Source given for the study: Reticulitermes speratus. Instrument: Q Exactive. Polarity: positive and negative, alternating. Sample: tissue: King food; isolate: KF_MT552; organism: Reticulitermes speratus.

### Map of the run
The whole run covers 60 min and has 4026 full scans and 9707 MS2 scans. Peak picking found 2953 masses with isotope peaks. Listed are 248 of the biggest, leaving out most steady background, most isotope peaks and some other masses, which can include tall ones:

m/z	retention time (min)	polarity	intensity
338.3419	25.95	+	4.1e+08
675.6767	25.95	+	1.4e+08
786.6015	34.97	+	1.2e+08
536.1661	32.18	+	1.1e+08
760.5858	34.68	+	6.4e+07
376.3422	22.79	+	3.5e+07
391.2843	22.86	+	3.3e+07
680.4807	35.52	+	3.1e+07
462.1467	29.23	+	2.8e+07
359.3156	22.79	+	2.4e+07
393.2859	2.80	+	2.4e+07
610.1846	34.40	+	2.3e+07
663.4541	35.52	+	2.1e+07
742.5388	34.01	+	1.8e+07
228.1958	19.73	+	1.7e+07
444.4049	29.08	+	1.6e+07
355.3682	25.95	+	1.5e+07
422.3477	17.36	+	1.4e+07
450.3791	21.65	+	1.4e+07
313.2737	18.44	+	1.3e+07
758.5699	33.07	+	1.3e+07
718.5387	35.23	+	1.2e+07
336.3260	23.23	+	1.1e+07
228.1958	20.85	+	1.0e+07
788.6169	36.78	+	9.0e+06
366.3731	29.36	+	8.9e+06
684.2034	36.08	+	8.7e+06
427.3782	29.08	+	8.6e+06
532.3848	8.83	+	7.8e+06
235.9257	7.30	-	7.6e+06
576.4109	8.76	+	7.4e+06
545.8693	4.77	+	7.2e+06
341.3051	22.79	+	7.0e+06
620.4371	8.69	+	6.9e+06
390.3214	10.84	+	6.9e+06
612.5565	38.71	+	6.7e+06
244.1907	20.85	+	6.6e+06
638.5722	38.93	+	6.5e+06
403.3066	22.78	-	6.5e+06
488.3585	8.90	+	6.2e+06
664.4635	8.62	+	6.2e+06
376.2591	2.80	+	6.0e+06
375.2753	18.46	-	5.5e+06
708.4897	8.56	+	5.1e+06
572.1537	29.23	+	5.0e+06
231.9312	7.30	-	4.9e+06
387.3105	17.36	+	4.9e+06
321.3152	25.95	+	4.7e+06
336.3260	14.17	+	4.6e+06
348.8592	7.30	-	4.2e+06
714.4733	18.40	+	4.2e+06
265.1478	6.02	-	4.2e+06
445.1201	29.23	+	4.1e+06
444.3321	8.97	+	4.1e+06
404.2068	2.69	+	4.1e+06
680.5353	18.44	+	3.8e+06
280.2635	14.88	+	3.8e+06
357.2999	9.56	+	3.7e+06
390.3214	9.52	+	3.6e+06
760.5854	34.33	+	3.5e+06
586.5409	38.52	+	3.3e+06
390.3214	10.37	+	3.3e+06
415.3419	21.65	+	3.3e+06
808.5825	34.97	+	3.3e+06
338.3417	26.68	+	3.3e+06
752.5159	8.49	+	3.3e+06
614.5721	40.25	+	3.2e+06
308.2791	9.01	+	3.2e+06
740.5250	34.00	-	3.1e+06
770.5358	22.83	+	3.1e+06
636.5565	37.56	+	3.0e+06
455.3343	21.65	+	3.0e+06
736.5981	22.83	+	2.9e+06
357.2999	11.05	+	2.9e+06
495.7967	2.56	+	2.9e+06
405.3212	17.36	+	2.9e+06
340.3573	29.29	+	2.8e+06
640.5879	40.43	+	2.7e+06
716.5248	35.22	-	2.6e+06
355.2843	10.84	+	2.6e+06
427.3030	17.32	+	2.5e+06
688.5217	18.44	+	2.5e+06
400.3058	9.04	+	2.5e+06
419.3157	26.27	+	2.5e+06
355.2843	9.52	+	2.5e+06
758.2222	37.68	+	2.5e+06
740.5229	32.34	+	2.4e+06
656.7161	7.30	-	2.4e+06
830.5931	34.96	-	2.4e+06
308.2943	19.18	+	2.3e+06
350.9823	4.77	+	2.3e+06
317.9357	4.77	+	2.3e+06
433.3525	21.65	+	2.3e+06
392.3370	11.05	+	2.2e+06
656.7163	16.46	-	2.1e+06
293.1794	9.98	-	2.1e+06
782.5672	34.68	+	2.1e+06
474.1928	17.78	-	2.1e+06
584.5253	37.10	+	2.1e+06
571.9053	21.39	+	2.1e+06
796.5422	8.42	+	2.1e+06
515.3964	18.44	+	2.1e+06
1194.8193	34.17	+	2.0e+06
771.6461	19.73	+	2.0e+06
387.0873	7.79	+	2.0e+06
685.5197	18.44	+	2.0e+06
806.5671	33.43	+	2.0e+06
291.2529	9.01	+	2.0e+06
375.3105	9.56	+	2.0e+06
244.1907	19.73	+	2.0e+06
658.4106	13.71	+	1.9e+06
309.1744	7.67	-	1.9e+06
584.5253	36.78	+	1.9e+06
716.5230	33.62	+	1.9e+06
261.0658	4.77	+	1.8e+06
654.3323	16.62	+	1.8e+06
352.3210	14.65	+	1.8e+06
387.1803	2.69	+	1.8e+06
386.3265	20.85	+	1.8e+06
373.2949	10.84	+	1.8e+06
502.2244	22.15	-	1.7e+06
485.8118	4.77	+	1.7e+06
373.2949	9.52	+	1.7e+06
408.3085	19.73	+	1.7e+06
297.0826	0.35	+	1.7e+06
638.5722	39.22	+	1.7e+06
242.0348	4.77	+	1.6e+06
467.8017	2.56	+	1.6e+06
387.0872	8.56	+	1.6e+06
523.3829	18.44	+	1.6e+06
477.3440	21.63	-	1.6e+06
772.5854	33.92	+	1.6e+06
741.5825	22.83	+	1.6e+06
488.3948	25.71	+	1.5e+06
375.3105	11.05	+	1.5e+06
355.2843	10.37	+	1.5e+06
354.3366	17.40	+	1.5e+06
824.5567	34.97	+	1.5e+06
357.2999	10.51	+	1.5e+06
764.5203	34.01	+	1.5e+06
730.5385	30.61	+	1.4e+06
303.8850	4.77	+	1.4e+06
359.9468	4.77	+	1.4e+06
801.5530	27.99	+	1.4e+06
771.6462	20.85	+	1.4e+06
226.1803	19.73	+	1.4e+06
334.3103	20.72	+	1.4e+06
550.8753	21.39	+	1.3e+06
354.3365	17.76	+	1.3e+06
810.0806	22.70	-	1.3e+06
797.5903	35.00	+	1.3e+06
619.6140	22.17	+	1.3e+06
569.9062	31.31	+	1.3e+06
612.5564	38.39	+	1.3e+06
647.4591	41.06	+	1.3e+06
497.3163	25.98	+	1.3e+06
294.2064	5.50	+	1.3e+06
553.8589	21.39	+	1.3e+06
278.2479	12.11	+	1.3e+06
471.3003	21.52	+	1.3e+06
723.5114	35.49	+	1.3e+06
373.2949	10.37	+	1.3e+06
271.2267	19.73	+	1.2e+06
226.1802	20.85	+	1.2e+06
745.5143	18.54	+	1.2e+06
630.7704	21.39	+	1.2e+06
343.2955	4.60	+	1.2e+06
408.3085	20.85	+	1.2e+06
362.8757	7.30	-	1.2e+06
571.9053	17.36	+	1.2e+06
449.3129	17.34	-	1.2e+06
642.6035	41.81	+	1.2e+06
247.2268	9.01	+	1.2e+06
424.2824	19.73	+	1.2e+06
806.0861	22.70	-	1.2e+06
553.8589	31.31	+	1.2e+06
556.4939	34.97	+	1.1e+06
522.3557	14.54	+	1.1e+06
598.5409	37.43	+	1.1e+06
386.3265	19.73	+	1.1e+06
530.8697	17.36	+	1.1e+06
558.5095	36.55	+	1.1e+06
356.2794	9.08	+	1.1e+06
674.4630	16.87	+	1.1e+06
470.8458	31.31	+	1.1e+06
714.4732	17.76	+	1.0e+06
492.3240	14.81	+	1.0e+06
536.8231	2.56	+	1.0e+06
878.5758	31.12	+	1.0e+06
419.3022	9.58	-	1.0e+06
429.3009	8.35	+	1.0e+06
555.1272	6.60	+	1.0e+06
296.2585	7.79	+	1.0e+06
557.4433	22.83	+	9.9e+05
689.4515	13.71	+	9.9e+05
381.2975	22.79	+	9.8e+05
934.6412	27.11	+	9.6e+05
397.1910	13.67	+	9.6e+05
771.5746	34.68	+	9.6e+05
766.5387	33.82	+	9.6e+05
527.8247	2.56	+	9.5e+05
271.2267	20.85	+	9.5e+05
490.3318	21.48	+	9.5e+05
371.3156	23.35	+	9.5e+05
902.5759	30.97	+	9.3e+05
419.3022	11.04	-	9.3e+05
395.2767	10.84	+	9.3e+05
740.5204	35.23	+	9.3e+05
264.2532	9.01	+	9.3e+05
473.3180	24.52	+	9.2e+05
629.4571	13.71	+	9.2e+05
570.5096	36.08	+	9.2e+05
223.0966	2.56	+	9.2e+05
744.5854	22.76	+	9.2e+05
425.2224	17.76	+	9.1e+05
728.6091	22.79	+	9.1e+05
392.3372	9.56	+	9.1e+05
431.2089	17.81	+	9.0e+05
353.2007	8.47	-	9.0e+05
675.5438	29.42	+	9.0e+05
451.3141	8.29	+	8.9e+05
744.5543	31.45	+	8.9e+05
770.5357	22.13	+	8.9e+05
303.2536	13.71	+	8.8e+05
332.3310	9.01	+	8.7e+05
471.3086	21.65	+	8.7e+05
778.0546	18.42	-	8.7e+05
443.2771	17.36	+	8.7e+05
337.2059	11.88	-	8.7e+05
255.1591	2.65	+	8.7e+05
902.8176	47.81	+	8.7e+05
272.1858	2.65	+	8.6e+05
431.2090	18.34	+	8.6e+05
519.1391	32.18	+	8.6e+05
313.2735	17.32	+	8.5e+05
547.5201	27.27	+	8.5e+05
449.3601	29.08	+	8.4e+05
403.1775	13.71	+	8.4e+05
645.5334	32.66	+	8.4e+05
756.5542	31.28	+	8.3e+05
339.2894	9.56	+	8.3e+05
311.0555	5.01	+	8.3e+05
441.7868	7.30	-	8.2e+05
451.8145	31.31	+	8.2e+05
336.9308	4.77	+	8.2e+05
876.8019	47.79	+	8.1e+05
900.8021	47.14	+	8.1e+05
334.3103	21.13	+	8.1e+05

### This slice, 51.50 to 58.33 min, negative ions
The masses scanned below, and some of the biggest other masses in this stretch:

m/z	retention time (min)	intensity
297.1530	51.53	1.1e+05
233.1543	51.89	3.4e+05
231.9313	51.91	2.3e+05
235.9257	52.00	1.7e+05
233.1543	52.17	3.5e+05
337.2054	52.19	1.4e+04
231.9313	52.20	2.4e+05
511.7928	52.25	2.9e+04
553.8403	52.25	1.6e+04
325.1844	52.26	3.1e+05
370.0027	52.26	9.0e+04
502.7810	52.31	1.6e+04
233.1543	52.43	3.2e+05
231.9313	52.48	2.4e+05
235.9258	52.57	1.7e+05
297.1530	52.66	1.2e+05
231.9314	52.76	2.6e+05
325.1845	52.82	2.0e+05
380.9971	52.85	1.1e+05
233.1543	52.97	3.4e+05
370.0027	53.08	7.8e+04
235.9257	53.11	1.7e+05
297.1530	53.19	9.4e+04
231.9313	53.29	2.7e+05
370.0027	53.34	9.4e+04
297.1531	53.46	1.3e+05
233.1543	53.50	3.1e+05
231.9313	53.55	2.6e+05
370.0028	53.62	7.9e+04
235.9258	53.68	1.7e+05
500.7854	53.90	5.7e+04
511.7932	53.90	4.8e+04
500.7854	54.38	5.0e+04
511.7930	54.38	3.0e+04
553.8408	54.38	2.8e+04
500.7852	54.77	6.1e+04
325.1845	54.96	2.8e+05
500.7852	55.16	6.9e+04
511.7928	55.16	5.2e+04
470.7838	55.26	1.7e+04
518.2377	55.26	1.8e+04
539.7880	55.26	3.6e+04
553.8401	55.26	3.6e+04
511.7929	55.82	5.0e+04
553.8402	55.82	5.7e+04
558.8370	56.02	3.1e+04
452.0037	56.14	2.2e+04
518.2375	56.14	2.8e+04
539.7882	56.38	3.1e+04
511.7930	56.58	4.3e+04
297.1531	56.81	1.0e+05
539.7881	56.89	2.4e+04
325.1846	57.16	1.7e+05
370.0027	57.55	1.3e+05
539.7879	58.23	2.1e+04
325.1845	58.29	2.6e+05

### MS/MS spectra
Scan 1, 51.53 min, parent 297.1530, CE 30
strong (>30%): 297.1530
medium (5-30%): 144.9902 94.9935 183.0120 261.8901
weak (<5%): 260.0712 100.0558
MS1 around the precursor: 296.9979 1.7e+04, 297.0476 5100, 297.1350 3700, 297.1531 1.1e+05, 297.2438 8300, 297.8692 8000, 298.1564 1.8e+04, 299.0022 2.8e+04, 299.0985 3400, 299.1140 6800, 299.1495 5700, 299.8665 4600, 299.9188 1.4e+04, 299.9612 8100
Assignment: Ion formula probably C16H25O3S-.

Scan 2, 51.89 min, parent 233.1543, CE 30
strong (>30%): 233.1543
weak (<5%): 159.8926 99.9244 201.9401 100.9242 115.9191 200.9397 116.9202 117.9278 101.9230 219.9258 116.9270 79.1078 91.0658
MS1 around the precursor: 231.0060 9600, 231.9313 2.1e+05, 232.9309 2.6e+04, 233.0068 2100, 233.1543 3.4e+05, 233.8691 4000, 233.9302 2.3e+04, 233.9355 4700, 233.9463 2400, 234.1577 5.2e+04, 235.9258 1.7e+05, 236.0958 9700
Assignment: Likely inorganic or metal-containing ion.

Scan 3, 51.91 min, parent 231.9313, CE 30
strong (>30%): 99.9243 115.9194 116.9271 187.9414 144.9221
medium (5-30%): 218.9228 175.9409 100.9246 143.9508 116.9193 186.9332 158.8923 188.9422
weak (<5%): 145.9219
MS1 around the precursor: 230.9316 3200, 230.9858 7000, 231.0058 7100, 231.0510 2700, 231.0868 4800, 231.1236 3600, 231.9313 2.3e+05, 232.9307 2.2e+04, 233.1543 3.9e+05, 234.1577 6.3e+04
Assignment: Likely inorganic or metal-containing ion.

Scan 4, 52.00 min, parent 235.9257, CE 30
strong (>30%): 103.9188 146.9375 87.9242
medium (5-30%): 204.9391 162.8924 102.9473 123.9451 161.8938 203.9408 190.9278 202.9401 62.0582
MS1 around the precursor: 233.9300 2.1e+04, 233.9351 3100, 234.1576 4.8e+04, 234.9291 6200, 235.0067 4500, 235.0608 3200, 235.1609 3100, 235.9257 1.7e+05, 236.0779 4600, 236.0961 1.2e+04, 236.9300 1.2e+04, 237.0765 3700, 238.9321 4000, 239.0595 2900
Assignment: Likely inorganic or metal-containing ion.

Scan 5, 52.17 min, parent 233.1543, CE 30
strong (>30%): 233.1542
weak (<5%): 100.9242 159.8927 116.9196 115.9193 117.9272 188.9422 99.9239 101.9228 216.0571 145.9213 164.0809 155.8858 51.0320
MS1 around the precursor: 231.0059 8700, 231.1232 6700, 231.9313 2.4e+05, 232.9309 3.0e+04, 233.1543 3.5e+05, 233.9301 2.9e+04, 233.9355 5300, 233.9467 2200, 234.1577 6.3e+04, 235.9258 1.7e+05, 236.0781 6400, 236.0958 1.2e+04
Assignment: Likely inorganic or metal-containing ion.

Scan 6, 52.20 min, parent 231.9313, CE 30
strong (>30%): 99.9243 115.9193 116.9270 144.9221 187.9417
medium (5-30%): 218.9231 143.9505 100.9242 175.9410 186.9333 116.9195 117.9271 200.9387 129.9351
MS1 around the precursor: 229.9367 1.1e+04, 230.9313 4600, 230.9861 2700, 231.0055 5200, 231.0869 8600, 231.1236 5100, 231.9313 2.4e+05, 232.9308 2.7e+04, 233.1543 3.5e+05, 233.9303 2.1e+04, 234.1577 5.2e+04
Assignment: Likely inorganic or metal-containing ion.

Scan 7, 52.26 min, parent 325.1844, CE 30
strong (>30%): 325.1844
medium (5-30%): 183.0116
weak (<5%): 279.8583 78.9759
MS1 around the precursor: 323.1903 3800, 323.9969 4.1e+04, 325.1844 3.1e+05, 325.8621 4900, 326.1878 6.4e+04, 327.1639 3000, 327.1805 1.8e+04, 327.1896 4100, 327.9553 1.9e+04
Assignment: Ion formula probably C18H29O3S-.

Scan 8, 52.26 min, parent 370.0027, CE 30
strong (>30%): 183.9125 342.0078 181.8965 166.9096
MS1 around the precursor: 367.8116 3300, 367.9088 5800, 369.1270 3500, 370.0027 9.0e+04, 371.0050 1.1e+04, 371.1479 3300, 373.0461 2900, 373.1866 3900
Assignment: Likely inorganic or metal-containing ion.

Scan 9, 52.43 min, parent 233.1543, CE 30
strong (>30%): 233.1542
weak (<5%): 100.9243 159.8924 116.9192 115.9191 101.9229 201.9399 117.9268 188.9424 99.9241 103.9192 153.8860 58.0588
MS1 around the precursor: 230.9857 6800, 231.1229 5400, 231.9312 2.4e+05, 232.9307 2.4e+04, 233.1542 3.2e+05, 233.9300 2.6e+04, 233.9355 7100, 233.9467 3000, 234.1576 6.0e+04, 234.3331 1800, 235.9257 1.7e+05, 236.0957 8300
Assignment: Likely inorganic or metal-containing ion.

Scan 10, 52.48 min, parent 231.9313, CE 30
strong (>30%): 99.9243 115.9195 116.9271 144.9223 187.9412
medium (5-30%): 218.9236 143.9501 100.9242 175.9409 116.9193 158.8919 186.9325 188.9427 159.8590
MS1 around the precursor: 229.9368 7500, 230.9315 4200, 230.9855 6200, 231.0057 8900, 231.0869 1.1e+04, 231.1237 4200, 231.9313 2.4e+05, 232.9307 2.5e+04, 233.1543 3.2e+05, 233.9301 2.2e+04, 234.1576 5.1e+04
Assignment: Likely inorganic or metal-containing ion.

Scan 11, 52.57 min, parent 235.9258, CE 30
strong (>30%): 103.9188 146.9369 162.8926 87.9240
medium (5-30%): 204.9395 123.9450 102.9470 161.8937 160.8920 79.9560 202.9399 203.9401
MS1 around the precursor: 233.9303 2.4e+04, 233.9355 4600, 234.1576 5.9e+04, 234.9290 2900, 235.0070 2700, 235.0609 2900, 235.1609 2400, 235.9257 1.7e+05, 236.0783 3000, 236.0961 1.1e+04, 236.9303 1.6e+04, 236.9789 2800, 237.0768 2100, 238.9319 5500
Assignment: Likely inorganic or metal-containing ion.

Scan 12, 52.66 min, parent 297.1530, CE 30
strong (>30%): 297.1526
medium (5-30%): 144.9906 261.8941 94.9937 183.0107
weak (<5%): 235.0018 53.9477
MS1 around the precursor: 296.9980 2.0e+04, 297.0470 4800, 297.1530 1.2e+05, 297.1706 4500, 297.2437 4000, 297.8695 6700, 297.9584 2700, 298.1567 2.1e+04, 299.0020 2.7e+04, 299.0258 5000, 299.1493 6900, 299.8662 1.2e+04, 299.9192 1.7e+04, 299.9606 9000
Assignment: Ion formula probably C16H25O3S-.

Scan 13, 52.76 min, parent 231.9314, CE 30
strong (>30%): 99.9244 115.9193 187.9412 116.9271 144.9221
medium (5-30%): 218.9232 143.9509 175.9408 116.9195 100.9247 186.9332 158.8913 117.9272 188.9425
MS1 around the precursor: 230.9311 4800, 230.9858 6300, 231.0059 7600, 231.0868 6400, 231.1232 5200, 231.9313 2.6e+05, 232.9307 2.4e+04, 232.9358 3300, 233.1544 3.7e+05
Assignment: Likely inorganic or metal-containing ion.

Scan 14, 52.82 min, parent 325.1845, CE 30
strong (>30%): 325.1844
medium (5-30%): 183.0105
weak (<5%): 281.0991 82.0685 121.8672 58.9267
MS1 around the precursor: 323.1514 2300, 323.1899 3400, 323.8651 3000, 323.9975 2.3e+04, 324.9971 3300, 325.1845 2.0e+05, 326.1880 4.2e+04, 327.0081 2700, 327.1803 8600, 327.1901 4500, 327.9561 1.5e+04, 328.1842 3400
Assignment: Ion formula probably C18H29O3S-.

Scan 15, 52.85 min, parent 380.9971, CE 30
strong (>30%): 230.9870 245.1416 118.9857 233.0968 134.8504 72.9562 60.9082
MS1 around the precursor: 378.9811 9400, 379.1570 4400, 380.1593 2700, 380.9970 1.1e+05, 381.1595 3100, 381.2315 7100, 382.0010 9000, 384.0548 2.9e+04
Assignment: Likely inorganic or metal-containing ion.

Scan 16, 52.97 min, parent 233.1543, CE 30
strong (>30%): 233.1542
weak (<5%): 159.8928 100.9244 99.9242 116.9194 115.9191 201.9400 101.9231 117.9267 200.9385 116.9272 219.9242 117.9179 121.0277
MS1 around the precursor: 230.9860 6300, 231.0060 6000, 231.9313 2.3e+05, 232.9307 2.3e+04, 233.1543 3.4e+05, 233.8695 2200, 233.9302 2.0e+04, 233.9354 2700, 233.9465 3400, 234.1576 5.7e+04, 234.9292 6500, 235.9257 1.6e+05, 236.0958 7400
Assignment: Likely inorganic or metal-containing ion.

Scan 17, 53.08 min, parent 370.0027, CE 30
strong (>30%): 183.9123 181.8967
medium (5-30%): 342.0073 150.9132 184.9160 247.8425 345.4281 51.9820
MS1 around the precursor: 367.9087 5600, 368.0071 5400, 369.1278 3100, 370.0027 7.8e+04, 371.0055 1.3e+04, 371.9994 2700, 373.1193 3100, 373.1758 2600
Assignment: Likely inorganic or metal-containing ion.

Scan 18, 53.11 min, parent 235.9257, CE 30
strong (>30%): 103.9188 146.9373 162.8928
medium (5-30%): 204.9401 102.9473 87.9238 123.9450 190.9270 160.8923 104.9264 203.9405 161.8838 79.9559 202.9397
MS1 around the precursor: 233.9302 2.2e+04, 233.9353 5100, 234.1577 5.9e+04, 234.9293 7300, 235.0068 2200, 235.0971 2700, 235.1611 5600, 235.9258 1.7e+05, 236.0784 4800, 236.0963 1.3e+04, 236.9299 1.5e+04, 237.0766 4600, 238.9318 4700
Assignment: Likely inorganic or metal-containing ion.

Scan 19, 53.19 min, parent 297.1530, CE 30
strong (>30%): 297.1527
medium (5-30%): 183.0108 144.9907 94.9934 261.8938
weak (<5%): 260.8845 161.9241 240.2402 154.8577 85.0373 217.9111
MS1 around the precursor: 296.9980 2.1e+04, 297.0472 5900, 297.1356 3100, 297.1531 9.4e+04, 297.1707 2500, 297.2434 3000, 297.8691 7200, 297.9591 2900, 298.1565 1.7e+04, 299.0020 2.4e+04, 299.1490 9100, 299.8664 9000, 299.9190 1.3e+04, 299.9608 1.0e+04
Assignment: Ion formula probably C16H25O3S-.

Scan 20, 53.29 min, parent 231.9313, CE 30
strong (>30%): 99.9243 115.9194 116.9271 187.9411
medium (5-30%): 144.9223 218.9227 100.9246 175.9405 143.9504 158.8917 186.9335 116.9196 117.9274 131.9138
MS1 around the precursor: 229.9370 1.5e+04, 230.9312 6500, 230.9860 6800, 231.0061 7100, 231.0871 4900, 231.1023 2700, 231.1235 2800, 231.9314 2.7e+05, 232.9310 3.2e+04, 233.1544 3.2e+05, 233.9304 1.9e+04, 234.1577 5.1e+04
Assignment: Likely inorganic or metal-containing ion.

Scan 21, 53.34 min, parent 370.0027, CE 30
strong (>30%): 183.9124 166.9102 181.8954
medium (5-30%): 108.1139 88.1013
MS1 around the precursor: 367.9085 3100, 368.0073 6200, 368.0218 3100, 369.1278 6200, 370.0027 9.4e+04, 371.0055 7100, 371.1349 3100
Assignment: Likely inorganic or metal-containing ion.

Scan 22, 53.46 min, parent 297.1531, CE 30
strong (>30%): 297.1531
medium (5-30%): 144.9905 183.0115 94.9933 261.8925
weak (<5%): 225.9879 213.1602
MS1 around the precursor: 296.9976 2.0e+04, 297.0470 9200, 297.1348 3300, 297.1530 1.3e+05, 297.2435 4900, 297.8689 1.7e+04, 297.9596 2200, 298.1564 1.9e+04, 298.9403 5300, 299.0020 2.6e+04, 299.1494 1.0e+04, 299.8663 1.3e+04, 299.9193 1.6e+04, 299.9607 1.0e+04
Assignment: Ion formula probably C16H25O3S-.

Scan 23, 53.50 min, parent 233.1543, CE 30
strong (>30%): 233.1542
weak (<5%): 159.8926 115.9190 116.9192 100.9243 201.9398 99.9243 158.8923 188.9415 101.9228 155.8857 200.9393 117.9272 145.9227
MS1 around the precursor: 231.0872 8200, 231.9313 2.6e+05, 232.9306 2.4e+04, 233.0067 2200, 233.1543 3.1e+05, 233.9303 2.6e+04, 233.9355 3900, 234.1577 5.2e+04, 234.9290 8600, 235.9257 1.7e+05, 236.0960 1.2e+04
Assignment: Likely inorganic or metal-containing ion.

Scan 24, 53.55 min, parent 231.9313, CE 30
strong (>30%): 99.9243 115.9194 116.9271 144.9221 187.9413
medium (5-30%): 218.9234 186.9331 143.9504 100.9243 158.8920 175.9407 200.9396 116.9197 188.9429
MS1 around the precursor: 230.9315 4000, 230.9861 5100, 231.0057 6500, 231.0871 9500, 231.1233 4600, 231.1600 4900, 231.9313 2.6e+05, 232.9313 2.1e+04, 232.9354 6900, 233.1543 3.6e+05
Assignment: Likely inorganic or metal-containing ion.

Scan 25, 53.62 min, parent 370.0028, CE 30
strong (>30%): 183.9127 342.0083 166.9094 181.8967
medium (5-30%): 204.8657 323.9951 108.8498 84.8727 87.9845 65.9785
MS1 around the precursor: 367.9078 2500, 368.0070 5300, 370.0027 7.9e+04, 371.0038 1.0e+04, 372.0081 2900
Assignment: Likely inorganic or metal-containing ion.

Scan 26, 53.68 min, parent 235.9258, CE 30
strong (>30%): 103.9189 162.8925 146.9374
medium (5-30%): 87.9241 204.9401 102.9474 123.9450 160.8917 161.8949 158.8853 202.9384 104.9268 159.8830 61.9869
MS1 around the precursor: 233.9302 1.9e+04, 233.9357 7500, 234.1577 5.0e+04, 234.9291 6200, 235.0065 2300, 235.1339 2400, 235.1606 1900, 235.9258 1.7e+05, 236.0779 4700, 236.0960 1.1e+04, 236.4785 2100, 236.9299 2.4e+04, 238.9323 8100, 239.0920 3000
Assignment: Likely inorganic or metal-containing ion.

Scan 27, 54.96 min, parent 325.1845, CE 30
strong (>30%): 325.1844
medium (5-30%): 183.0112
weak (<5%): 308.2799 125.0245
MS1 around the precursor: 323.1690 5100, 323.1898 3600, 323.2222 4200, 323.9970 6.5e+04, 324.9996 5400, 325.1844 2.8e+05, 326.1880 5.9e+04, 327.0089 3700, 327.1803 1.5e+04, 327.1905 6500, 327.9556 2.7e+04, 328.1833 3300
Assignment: Ion formula probably C18H29O3S-.

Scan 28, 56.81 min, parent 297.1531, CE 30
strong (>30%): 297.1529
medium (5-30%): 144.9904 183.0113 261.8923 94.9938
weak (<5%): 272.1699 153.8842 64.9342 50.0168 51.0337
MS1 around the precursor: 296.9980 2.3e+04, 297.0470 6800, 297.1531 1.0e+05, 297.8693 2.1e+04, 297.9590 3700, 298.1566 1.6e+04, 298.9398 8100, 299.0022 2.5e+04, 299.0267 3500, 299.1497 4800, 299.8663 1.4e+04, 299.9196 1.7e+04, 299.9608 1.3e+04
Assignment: Ion formula probably C16H25O3S-.

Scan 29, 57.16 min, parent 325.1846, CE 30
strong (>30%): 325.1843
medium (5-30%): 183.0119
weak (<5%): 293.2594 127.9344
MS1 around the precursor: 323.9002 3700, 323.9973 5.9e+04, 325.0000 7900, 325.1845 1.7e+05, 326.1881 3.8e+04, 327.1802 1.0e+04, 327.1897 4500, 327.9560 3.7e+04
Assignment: Ion formula probably C18H29O3S-.
Peak assignments:
  325.1843 = precursor
  183.0119 = C8H7O3S-

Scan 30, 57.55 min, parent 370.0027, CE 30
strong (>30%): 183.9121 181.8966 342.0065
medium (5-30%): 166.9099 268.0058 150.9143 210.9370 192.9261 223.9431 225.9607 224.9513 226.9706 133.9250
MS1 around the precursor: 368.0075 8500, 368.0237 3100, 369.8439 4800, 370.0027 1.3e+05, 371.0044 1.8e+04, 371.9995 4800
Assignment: Likely inorganic or metal-containing ion.

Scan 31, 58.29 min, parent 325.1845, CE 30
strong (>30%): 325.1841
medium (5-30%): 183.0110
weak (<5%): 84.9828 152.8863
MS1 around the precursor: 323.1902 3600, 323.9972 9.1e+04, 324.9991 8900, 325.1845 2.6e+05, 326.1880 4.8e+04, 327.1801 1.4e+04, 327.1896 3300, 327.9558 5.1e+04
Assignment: Ion formula probably C18H29O3S-.

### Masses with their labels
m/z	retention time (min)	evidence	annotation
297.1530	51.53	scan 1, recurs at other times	tentatively C16H25O3S- (perhaps background, or a peak's tail)
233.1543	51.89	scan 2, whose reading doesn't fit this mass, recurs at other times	no label (perhaps background, or a peak's tail)
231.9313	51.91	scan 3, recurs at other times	probably an inorganic or metal-containing ion (perhaps background, or a peak's tail)
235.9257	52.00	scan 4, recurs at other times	probably an inorganic or metal-containing ion (perhaps background, or a peak's tail)
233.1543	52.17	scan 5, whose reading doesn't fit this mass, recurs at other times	no label (perhaps background, or a peak's tail)
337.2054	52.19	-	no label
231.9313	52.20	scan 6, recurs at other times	probably an inorganic or metal-containing ion (perhaps background, or a peak's tail)
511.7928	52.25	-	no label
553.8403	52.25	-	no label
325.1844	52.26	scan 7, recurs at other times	tentatively C18H29O3S- (perhaps background, or a peak's tail)
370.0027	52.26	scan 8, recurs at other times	probably an inorganic or metal-containing ion (perhaps background, or a peak's tail)
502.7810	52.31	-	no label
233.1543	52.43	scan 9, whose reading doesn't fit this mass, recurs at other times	no label (perhaps background, or a peak's tail)
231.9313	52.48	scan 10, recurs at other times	probably an inorganic or metal-containing ion (perhaps background, or a peak's tail)
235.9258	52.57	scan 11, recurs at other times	probably an inorganic or metal-containing ion (perhaps background, or a peak's tail)
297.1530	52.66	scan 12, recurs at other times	tentatively C16H25O3S- (perhaps background, or a peak's tail)
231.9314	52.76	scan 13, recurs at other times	probably an inorganic or metal-containing ion (perhaps background, or a peak's tail)
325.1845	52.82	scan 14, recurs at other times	tentatively C18H29O3S- (perhaps background, or a peak's tail)
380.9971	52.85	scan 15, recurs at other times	probably an inorganic or metal-containing ion (perhaps background, or a peak's tail)
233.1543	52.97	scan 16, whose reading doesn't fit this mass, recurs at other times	no label (perhaps background, or a peak's tail)
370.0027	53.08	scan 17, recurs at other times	probably an inorganic or metal-containing ion (perhaps background, or a peak's tail)
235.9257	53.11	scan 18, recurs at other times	probably an inorganic or metal-containing ion (perhaps background, or a peak's tail)
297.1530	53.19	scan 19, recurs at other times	tentatively C16H25O3S- (perhaps background, or a peak's tail)
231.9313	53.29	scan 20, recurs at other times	probably an inorganic or metal-containing ion (perhaps background, or a peak's tail)
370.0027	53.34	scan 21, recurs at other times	probably an inorganic or metal-containing ion (perhaps background, or a peak's tail)
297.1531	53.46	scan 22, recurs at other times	tentatively C16H25O3S- (perhaps background, or a peak's tail)
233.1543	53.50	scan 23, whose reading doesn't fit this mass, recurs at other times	no label (perhaps background, or a peak's tail)
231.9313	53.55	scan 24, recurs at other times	probably an inorganic or metal-containing ion (perhaps background, or a peak's tail)
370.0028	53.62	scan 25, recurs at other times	probably an inorganic or metal-containing ion (perhaps background, or a peak's tail)
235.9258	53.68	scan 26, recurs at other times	probably an inorganic or metal-containing ion (perhaps background, or a peak's tail)
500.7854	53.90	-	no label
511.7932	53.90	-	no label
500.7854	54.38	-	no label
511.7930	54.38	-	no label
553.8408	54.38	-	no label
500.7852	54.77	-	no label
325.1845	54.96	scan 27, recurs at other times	tentatively C18H29O3S- (perhaps background, or a peak's tail)
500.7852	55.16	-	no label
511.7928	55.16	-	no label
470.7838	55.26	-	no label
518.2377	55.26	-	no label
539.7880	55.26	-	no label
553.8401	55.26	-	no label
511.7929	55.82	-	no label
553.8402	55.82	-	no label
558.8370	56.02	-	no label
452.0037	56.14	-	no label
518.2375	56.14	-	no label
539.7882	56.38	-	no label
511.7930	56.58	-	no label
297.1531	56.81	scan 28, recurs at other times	tentatively C16H25O3S- (perhaps background, or a peak's tail)
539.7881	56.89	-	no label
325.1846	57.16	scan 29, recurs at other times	tentatively C18H29O3S- (perhaps background, or a peak's tail)
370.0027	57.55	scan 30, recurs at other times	probably an inorganic or metal-containing ion (perhaps background, or a peak's tail)
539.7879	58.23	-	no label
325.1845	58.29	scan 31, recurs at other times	tentatively C18H29O3S- (perhaps background, or a peak's tail)